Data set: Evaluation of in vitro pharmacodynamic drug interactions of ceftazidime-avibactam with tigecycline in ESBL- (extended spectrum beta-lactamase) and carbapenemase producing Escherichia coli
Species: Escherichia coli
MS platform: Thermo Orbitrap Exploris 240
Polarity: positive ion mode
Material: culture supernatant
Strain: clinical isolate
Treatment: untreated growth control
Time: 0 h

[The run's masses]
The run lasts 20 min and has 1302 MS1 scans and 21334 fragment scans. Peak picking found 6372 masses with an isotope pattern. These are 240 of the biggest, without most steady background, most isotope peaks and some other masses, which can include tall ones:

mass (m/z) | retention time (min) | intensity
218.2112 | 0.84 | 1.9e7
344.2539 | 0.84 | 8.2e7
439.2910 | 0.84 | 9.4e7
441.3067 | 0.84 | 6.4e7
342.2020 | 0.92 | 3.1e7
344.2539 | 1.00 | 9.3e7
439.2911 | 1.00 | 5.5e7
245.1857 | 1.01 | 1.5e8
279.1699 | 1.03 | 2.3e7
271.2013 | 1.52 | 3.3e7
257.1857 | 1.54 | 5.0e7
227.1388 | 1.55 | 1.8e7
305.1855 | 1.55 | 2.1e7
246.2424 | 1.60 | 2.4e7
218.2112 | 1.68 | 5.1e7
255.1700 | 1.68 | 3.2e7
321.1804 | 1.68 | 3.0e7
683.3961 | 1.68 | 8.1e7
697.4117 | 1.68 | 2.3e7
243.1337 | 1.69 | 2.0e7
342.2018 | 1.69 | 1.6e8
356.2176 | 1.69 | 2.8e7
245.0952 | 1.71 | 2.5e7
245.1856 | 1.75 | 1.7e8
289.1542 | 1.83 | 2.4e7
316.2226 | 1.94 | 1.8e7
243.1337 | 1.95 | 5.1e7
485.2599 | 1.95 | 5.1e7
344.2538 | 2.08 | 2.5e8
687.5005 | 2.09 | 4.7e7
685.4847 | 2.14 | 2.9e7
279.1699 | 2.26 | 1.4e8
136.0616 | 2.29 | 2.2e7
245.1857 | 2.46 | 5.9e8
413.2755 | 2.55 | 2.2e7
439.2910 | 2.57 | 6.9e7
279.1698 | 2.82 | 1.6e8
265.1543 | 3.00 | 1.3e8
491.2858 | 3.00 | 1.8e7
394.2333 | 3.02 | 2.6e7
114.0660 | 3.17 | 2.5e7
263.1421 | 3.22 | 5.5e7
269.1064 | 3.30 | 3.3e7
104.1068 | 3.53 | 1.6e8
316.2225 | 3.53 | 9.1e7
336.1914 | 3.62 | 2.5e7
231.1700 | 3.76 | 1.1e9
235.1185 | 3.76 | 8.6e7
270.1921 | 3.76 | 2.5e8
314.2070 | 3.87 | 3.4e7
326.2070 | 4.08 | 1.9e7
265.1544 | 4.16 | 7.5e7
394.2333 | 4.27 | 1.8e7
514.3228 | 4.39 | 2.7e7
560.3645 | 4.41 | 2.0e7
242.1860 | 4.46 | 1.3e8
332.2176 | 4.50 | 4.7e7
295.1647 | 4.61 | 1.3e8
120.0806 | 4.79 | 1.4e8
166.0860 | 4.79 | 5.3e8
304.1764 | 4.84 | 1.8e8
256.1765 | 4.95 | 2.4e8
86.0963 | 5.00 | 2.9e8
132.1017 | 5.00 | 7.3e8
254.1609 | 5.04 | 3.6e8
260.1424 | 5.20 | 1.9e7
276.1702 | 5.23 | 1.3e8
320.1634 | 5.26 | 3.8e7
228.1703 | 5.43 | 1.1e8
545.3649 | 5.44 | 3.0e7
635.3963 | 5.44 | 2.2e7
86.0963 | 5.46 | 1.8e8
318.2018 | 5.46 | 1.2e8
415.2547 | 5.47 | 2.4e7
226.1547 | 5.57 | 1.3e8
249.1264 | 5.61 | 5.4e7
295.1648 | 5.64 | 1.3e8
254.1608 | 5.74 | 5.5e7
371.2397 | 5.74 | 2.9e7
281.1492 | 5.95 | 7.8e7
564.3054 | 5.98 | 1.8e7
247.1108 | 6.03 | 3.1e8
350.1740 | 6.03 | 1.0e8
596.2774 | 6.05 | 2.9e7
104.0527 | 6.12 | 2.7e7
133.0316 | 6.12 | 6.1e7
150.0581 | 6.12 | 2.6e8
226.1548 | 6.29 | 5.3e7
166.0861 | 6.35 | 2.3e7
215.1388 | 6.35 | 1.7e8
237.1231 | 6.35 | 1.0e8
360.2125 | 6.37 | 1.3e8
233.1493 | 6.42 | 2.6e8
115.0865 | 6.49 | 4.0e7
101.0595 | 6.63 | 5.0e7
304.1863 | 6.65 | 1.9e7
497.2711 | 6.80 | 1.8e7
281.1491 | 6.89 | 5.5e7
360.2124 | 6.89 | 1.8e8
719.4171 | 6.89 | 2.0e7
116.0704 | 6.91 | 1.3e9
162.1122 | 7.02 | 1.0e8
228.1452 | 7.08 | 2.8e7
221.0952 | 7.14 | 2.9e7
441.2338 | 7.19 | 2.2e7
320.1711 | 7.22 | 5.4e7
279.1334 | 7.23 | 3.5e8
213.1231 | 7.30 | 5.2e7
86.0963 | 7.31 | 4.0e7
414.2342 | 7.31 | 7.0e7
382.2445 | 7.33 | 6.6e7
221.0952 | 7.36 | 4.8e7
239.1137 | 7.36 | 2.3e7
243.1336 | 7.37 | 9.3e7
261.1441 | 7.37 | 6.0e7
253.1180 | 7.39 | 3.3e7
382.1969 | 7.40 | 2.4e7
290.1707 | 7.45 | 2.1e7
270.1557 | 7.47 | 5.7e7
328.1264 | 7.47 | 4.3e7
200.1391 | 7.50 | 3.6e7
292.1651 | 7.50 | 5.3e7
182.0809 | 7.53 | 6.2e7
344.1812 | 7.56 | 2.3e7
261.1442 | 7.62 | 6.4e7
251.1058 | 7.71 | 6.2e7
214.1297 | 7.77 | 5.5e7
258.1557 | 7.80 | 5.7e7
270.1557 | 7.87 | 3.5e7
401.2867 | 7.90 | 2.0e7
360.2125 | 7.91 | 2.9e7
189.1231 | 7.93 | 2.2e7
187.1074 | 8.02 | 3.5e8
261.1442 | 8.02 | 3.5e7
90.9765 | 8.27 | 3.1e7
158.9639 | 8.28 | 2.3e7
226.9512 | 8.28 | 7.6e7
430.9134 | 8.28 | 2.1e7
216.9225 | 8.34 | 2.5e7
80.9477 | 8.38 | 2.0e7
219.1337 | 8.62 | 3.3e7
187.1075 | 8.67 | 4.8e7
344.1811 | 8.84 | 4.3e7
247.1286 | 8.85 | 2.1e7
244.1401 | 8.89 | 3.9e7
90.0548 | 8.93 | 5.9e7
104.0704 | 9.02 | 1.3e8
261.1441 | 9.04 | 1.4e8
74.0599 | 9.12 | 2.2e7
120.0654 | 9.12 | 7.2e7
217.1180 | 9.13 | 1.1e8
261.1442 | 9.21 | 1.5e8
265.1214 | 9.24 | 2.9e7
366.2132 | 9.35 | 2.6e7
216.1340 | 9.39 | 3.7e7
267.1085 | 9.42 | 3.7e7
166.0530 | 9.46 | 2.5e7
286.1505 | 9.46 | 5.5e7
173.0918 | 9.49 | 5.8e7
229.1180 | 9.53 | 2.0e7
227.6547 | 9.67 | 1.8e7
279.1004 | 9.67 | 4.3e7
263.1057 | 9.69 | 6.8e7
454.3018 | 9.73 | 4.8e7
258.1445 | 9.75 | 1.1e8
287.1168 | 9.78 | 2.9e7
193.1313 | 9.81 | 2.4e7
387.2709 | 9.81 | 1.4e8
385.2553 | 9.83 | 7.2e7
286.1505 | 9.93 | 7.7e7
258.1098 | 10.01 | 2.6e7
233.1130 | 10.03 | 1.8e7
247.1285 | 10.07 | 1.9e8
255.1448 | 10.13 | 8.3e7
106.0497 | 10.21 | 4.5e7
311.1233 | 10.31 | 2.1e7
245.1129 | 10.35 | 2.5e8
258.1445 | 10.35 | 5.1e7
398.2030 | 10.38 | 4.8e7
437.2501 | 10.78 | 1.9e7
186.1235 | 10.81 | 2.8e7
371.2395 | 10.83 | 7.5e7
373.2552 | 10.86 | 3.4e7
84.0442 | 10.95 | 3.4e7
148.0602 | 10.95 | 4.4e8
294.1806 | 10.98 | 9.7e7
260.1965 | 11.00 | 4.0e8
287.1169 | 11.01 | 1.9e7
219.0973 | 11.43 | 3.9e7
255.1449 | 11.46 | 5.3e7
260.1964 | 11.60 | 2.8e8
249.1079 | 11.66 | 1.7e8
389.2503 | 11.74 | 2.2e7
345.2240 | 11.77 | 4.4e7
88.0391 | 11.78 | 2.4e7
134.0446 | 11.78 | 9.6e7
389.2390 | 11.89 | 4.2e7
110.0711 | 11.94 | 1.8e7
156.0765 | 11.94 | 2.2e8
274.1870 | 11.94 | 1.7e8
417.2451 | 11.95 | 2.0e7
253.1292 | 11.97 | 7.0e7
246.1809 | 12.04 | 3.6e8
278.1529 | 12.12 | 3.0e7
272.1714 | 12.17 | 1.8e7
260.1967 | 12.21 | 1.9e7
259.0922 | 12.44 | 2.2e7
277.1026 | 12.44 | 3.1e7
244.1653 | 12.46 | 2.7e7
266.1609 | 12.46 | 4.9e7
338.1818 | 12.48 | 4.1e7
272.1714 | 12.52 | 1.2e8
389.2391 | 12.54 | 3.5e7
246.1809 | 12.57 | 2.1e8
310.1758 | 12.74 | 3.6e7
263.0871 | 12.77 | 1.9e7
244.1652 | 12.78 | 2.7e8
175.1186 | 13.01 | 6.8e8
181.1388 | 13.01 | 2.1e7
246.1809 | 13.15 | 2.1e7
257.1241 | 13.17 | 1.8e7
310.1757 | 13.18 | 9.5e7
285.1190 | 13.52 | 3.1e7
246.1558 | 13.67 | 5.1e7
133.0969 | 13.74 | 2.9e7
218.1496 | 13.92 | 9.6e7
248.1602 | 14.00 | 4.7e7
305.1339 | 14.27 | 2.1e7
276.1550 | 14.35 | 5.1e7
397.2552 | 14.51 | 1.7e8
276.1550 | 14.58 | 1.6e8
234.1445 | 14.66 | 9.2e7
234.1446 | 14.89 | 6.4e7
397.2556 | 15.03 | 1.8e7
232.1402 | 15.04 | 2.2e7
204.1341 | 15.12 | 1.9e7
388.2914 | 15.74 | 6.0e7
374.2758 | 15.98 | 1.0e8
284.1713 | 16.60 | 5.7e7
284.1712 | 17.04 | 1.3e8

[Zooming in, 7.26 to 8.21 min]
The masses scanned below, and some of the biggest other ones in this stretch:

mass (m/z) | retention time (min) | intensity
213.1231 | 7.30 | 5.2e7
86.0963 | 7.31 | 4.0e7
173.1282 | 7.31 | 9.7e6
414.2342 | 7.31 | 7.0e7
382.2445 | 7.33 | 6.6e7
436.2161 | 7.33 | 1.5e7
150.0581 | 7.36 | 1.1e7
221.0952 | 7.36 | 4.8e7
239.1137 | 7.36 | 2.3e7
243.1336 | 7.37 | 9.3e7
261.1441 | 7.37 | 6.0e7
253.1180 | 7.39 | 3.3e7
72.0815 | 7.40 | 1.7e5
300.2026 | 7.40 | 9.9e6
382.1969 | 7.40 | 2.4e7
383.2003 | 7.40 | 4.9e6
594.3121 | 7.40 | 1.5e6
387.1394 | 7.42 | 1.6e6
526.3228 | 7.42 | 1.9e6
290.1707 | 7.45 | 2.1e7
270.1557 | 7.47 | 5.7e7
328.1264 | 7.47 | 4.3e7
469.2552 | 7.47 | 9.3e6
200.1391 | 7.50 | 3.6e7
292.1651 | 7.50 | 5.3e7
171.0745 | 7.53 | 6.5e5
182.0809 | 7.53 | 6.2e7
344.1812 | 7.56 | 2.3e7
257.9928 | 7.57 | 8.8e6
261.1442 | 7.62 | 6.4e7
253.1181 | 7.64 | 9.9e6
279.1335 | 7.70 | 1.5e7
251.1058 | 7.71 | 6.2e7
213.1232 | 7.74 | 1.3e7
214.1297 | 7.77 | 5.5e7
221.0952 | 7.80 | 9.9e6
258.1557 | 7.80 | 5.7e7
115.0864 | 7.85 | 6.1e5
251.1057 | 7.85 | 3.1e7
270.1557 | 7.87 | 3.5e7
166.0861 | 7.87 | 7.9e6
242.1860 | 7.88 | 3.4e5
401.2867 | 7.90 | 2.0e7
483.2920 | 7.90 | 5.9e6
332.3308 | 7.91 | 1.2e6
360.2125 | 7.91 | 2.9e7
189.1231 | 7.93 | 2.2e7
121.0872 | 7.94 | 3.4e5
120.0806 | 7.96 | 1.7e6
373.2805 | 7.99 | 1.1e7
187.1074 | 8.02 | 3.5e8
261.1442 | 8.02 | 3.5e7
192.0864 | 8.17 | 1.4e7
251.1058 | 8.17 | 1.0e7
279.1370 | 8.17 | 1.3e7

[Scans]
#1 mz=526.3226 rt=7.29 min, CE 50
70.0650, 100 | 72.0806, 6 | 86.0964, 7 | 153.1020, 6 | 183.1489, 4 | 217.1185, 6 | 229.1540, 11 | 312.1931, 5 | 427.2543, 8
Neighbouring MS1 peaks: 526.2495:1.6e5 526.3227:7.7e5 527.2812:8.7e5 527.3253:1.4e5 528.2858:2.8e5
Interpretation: Ion C25H44N5O7+, likely [M+H]+ of C25H43N5O7; structure open.
Peaks: 70.0650 = C4H8N+ | 72.0806 = C4H10N+ | 86.0964 = C5H12N+ | 153.1020 = C8H13N2O+ | 183.1489 = C10H19N2O+ | 217.1185 = C9H17N2O4+ | 229.1540 = C11H21N2O3+ | 427.2543 = C20H35N4O6+ loss of C5H9NO

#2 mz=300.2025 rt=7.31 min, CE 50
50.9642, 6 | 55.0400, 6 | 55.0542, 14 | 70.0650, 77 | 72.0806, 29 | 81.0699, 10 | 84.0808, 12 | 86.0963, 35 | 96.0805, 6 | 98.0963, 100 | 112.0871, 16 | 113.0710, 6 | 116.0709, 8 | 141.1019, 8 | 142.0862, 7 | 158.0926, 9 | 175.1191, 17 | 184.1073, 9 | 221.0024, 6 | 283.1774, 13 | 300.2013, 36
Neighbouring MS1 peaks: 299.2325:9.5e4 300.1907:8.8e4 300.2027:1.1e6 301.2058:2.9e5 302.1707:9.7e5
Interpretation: Ion C13H26N5O3+, likely [M+H]+ of C13H25N5O3; structure open. Likely class: Carboxylic acids and derivatives.
Peaks: 55.0542 = C4H7+ | 70.0650 = C4H8N+ | 72.0806 = C4H10N+ | 81.0699 = C6H9+ | 84.0808 = C5H10N+ | 86.0963 = C5H12N+ | 96.0805 = C6H10N+ | 98.0963 = C6H12N+ | 112.0871 = C5H10N3+ | 113.0710 = C5H9N2O+ | 116.0709 = C5H10NO2+ | 141.1019 = C7H13N2O+ | 142.0862 = C7H12NO2+ | 158.0926 = C6H12N3O2+ | 175.1191 = C6H15N4O2+ | 184.1073 = C8H14N3O2+ | 300.2013 = precursor

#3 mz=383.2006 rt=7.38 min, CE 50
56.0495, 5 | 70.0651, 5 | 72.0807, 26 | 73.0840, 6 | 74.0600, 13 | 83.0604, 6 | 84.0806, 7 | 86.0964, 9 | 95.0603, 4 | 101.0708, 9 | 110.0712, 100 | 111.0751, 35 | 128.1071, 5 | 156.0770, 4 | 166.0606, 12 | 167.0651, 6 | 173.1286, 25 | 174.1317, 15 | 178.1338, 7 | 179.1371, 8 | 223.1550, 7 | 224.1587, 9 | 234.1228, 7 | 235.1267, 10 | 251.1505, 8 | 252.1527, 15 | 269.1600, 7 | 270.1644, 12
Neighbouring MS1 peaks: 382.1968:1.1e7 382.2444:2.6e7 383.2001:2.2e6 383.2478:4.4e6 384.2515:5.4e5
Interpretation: Ion C18H28N3O6+, likely [M+H]+ of C18H27N3O6; structure open. The selected precursor is its M+1 isotope peak. The spectrum may be mixed.

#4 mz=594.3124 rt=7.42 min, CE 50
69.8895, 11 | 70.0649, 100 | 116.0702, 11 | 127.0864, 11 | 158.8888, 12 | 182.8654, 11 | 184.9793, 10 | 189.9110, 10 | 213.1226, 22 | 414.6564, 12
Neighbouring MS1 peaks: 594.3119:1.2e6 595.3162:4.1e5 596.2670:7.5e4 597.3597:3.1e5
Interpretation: Fragments with one fitting formula: 127.0864 C6H11N2O+, 116.0702 C5H10NO2+, 70.0649 C4H8N+. Possible markers: 70.0649 (proline immonium). Candidate ion formulas, none certain: C28H44N5O9+, score 0.14. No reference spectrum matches.

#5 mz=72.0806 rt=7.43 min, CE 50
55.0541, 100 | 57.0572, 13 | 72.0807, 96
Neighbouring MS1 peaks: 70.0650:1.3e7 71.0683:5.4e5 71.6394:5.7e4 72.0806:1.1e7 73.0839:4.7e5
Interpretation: Composition C4H10N+; not identified further.
Peaks: 55.0541 = C4H7+ loss of NH3 | 72.0807 = precursor

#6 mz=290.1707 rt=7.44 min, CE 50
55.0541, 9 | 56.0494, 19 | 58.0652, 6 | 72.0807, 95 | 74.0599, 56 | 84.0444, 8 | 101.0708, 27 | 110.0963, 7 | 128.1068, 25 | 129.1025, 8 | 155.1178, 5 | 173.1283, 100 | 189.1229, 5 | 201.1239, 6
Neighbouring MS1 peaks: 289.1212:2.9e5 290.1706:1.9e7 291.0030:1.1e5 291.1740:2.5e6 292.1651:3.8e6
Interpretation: Tentatively Thr-Val-Ala, CC(NC(=O)C(NC(=O)C(N)C(C)O)C(C)C)C(=O)O or a related isomer (C12H23N3O5, [M+H]+).
Peaks: 55.0541 = C4H7+ | 56.0494 = C3H6N+ | 58.0652 = C3H8N+ | 72.0807 = C4H10N+ | 74.0599 = C3H8NO+ | 84.0444 = C4H6NO+ | 101.0708 = C4H9N2O+ | 110.0963 = C7H12N+ | 128.1068 = C7H14NO+ | 129.1025 = C6H13N2O+ | 155.1178 = C8H15N2O+ | 173.1283 = C8H17N2O2+ | 189.1229 = C8H17N2O3+ | 201.1239 = C9H17N2O3+ loss of C3H7NO2

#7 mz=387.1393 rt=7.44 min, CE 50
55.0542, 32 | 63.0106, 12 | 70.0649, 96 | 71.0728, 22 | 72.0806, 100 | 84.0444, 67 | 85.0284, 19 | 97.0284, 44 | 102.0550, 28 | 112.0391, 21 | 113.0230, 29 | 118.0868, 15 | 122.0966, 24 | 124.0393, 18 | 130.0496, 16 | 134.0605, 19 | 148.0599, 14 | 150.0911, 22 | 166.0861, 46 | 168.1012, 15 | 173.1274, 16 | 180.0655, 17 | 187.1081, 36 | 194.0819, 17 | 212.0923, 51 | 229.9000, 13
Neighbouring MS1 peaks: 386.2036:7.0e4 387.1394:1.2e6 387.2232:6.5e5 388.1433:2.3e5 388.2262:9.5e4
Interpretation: Best ion formula, uncertain: C16H23N2O9+.
Peaks: 55.0542 = C4H7+ | 63.0106 = C4HN+• | 70.0649 = C4H8N+ | 72.0806 = C4H10N+ | 84.0444 = C4H6NO+ | 85.0284 = C4H5O2+ | 97.0284 = C5H5O2+ | 102.0550 = C4H8NO2+ | 112.0391 = C5H6NO2+ | 113.0230 = C5H5O3+ | 118.0868 = C5H12NO2+ | 122.0966 = C8H12N+ | 124.0393 = C6H6NO2+ | 130.0496 = C5H8NO3+ | 134.0605 = C8H8NO+ | 148.0599 = C5H10NO4+ | 150.0911 = C9H12NO+ | 166.0861 = C9H12NO2+ | 168.1012 = C9H14NO2+ | 173.1274 = C8H17N2O2+ | 180.0655 = C9H10NO3+ | 187.1081 = C8H15N2O3+ | 194.0819 = C10H12NO3+ | 212.0923 = C10H14NO4+

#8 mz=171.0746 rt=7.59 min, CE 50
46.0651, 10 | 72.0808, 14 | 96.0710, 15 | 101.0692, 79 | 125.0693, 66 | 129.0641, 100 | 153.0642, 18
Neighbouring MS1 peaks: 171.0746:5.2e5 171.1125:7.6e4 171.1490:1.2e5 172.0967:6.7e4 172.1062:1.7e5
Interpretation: Precursor loses H2O to 153.0642, C2H2O to 129.0641, CH2O2 to 125.0693. Fragments with one fitting formula: 72.0808 C4H10N+, 46.0651 C2H8N+. Formula: undetermined. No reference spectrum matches.

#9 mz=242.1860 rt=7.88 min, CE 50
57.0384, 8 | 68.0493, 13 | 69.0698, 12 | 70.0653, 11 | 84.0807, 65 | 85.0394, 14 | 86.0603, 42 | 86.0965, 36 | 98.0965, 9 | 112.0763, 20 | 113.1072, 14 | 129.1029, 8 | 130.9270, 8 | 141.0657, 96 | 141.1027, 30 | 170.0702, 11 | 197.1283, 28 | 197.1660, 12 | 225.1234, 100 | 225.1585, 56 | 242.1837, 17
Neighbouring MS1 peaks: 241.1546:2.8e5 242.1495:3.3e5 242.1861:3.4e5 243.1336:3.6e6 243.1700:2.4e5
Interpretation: Ion C12H24N3O2+, likely [M+H]+ of C12H23N3O2; structure open.
Ranked candidates for C12H23N3O2 [M+H]+: 3-(4-aminobutyl)-6-(2-methylpropyl)piperazine-2,5-dione, CC(C)CC1NC(=O)C(CCCCN)NC1=O (0.29) | 3-(4-aminobutyl)-6-[(2S)-butan-2-yl]piperazine-2,5-dione, CCC(C)C1NC(=O)C(CCCCN)NC1=O (in silico) (0.09) | none of these (0.62)
Peaks: 68.0493 = C4H6N+ | 69.0698 = C5H9+ | 70.0653 = C4H8N+ | 84.0807 = C5H10N+ | 85.0394 = C3H5N2O+ | 86.0603 = C4H8NO+ | 86.0965 = C5H12N+ | 98.0965 = C6H12N+ | 112.0763 = C6H10NO+ | 113.1072 = C6H13N2+ | 129.1029 = C6H13N2O+ | 141.0657 = C6H9N2O2+ | 141.1027 = C7H13N2O+ | 197.1283 = C10H17N2O2+ loss of C2H7N | 242.1837 = precursor

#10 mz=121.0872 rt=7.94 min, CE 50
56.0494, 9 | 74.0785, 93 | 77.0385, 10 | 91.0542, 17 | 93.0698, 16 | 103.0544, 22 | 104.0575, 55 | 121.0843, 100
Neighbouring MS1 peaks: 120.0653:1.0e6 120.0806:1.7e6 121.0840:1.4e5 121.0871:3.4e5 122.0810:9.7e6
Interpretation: Fragments with one fitting formula: 93.0698 C7H9+, 91.0542 C7H7+, 77.0385 C6H5+, 56.0494 C3H6N+. Possible markers: 91.0542 (benzyl or tropylium). Formula: undetermined. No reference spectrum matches.

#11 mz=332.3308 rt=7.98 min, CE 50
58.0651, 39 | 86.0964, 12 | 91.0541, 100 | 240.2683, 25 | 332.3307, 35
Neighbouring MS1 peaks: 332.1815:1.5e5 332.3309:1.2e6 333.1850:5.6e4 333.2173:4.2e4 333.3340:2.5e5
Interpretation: Composition C23H42N+; not identified further. Likely class: Benzene and substituted derivatives.
Peaks: 58.0651 = C3H8N+ | 86.0964 = C5H12N+ | 91.0541 = C7H7+ | 240.2683 = C16H34N+ loss of C7H8 | 332.3307 = precursor

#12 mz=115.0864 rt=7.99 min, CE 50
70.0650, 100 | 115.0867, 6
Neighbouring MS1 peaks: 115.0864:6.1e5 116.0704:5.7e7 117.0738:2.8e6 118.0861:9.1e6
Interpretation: Composition C5H11N2O+; not identified further. Likely class: Carboxylic acids and derivatives.
Peaks: 70.0650 = C4H8N+ loss of CH3NO | 115.0867 = precursor

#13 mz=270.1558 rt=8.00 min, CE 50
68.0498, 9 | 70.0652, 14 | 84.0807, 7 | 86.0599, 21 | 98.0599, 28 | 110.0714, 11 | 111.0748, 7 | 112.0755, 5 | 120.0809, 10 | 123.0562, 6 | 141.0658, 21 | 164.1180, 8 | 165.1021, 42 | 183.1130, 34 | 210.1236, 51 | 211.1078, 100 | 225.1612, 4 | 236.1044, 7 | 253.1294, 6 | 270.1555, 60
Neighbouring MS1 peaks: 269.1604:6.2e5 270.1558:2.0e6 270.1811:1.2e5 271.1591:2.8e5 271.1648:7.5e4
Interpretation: Ion C11H20N5O3+, likely [M+H]+ of C11H19N5O3; structure open. Likely class: Carboxylic acids and derivatives.
Ranked candidates for C11H19N5O3 [M+H]+: N=C(N)NCCCC1NC(=O)C2CC(O)CN2C1=O (in silico) (0.20) | none of these (0.80)
Peaks: 68.0498 = C4H6N+ | 70.0652 = C4H8N+ | 84.0807 = C5H10N+ | 86.0599 = C4H8NO+ | 98.0599 = C5H8NO+ | 110.0714 = C5H8N3+ | 112.0755 = C6H10NO+ | 120.0809 = C8H10N+ | 141.0658 = C6H9N2O2+ | 164.1180 = C9H14N3+ | 165.1021 = C9H13N2O+ | 183.1130 = C9H15N2O2+ loss of C2H5N3O | 210.1236 = C10H16N3O2+ loss of CH4N2O | 211.1078 = C10H15N2O3+ loss of CH5N3 | 253.1294 = C11H17N4O3+ loss of NH3 | 270.1555 = precursor

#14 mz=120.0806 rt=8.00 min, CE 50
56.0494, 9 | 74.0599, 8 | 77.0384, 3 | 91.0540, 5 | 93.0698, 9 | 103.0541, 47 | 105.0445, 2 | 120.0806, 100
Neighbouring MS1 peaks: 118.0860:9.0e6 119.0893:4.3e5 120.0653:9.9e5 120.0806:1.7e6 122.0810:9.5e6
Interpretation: Composition C8H10N+; not identified further. Possibly formed in the source.
Peaks: 56.0494 = C3H6N+ loss of C5H4 | 77.0384 = C6H5+ loss of C2H5N | 91.0540 = C7H7+ loss of CH3N | 93.0698 = C7H9+ loss of HCN | 103.0541 = C8H7+ loss of NH3 | 120.0806 = precursor

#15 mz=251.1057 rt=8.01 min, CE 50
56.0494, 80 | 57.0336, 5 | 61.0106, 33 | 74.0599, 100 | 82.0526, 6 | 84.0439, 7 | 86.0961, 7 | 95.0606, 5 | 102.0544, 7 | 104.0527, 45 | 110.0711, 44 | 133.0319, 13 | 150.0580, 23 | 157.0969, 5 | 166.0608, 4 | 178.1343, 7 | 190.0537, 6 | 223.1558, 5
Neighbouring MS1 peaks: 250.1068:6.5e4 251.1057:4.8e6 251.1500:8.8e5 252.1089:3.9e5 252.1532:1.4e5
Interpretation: [M+H]+ of C9H18N2O4S. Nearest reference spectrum Thr-Met, CSCCC(NC(=O)C(N)C(C)O)C(=O)O; the fit is partial, so an isomer is as likely.
Peaks: 56.0494 = C3H6N+ | 57.0336 = C3H5O+ | 61.0106 = C2H5S+ | 74.0599 = C3H8NO+ | 84.0439 = C4H6NO+ | 86.0961 = C5H12N+ | 102.0544 = C4H8NO2+ | 104.0527 = C4H10NS+ | 133.0319 = C5H9O2S+ | 150.0580 = C5H12NO2S+ | 157.0969 = C7H13N2O2+ loss of C2H6O2S | 190.0537 = C7H12NO3S+ loss of C2H7NO

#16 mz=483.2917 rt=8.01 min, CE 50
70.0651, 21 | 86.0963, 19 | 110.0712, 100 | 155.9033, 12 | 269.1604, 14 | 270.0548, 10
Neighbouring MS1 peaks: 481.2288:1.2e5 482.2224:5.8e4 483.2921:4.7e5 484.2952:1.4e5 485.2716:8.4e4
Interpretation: Ion C22H39N6O6+, likely [M+H]+ of C22H38N6O6; structure open. Likely class: Polypeptides.
Peaks: 70.0651 = C4H8N+ | 86.0963 = C5H12N+ | 110.0712 = C5H8N3+ | 269.1604 = C12H21N4O3+

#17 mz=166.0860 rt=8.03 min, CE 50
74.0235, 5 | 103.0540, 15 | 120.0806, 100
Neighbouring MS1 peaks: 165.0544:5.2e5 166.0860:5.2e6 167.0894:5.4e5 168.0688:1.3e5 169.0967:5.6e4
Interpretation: Phenylalanine, C9H11NO2, [M+H]+, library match (level 2). SMILES NC(Cc1ccccc1)C(=O)O.
Peaks: 103.0540 = C8H7+ loss of CH5NO2 | 120.0806 = C8H10N+ loss of CH2O2

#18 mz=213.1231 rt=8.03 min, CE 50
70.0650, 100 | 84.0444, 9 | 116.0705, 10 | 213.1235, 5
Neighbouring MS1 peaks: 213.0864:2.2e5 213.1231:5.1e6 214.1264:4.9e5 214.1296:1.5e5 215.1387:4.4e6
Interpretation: Composition C10H17N2O3+; not identified further. Likely class: Carboxylic acids and derivatives. Possibly formed in the source.
Peaks: 70.0650 = C4H8N+ | 84.0444 = C4H6NO+ | 116.0705 = C5H10NO2+ loss of C5H7NO | 213.1235 = precursor

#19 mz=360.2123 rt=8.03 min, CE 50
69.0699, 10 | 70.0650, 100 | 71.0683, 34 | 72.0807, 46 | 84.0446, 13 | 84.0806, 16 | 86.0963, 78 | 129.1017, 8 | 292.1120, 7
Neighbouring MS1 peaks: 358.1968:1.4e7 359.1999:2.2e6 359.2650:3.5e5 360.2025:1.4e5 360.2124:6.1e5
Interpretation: Ion C16H30N3O6+, likely [M+H]+ of C16H29N3O6; structure open.
Peaks: 69.0699 = C5H9+ | 70.0650 = C4H8N+ | 72.0807 = C4H10N+ | 84.0446 = C4H6NO+ | 84.0806 = C5H10N+ | 86.0963 = C5H12N+ | 129.1017 = C6H13N2O+

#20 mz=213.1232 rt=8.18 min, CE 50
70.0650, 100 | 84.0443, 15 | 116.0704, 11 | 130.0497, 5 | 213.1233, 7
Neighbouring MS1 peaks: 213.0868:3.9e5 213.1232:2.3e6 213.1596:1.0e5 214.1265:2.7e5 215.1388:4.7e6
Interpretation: Tentatively Pro-Pro, O=C(O)C1CCCN1C(=O)C1CCCN1 or a related isomer (C10H16N2O3, [M+H]+).
Peaks: 70.0650 = C4H8N+ | 84.0443 = C4H6NO+ | 116.0704 = C5H10NO2+ loss of C5H7NO | 130.0497 = C5H8NO3+ loss of C5H9N | 213.1233 = precursor

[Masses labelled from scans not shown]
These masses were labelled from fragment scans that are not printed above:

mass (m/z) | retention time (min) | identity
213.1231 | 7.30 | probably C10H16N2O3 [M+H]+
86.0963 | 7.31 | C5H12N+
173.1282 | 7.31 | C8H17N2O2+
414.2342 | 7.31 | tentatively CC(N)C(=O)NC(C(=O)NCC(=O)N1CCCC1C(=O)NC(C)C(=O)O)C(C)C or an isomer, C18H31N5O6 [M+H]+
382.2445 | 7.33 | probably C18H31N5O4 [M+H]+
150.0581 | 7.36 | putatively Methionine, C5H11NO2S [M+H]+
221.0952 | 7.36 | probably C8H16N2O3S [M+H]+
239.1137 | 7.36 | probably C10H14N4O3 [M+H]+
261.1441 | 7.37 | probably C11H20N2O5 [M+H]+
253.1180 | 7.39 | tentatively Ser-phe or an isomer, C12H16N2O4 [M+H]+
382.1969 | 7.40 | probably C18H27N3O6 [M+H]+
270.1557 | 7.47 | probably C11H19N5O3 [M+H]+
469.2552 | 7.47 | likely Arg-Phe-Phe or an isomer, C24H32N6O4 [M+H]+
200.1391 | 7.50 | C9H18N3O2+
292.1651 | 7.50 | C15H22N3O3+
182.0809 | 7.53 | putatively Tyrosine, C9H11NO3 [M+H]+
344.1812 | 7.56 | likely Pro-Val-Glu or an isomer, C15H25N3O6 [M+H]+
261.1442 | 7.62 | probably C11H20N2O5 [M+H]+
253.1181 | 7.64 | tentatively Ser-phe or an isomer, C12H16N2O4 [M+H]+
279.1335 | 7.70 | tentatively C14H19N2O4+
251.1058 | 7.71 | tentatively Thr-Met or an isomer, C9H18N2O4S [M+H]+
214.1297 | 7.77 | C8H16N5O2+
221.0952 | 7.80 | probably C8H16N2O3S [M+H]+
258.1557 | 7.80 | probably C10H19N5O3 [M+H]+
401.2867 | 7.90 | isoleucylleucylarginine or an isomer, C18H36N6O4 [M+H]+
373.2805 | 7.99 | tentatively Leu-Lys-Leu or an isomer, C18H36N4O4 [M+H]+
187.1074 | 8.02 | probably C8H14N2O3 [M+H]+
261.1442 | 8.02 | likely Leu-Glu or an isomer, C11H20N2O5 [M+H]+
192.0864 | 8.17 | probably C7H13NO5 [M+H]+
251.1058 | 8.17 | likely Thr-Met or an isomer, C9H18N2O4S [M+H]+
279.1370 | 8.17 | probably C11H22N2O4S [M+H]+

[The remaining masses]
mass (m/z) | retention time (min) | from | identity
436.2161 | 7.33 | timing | probably [M+Na]+ of the molecule that gives 414.2342 (C18H31N5O6)
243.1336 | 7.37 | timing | probably [M+H-H2O]+ of the molecule that gives 261.1441 (C11H20N2O5)
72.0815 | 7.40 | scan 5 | C4H10N+
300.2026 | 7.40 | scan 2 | probably C13H25N5O3 [M+H]+
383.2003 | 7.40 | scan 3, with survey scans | probably an isotope peak of 382.1969
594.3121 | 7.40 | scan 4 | unassigned
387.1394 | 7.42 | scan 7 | tentatively C16H23N2O9+
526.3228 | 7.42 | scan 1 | probably C25H43N5O7 [M+H]+
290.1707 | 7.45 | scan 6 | tentatively Thr-Val-Ala or an isomer, C12H23N3O5 [M+H]+
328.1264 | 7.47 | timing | probably [M+K]+ of the molecule that gives 290.1707 (tentatively Thr-Val-Ala or an isomer)
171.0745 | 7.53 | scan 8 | unassigned
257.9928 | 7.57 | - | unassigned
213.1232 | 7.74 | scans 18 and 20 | tentatively Pro-Pro or an isomer, C10H16N2O3 [M+H]+
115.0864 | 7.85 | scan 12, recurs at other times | C5H11N2O+ (perhaps background, or a peak's tail)
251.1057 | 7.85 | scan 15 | tentatively Thr-Met or an isomer, C9H18N2O4S [M+H]+
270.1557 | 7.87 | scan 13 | probably C11H19N5O3 [M+H]+
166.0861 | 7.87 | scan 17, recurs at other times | putatively Phenylalanine, C9H11NO2 [M+H]+ (perhaps background, or a peak's tail)
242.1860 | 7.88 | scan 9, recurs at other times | probably C12H23N3O2 [M+H]+ (perhaps background, or a peak's tail)
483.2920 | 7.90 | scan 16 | probably C22H38N6O6 [M+H]+
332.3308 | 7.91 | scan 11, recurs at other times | C23H42N+ (perhaps background, or a peak's tail)
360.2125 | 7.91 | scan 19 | probably C16H29N3O6 [M+H]+
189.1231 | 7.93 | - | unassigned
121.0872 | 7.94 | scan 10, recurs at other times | unassigned (perhaps background, or a peak's tail)
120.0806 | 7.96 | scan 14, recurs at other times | C8H10N+ (perhaps background, or a peak's tail)

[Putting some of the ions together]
- At 7.31 min, 2 masses probably come from one molecule, tentatively CC(N)C(=O)NC(C(=O)NCC(=O)N1CCCC1C(=O)NC(C)C(=O)O)C(C)C or an isomer (C18H31N5O6): 414.2342 [M+H]+ and 436.2161 [M+Na]+.
- At 7.37 min, 2 masses probably come from one molecule, C11H20N2O5: 261.1441 [M+H]+ and 243.1336 [M+H-H2O]+.
- At 7.45 min, 2 masses probably come from one molecule, tentatively Thr-Val-Ala or an isomer (C12H23N3O5): 290.1707 [M+H]+ and 328.1264 [M+K]+.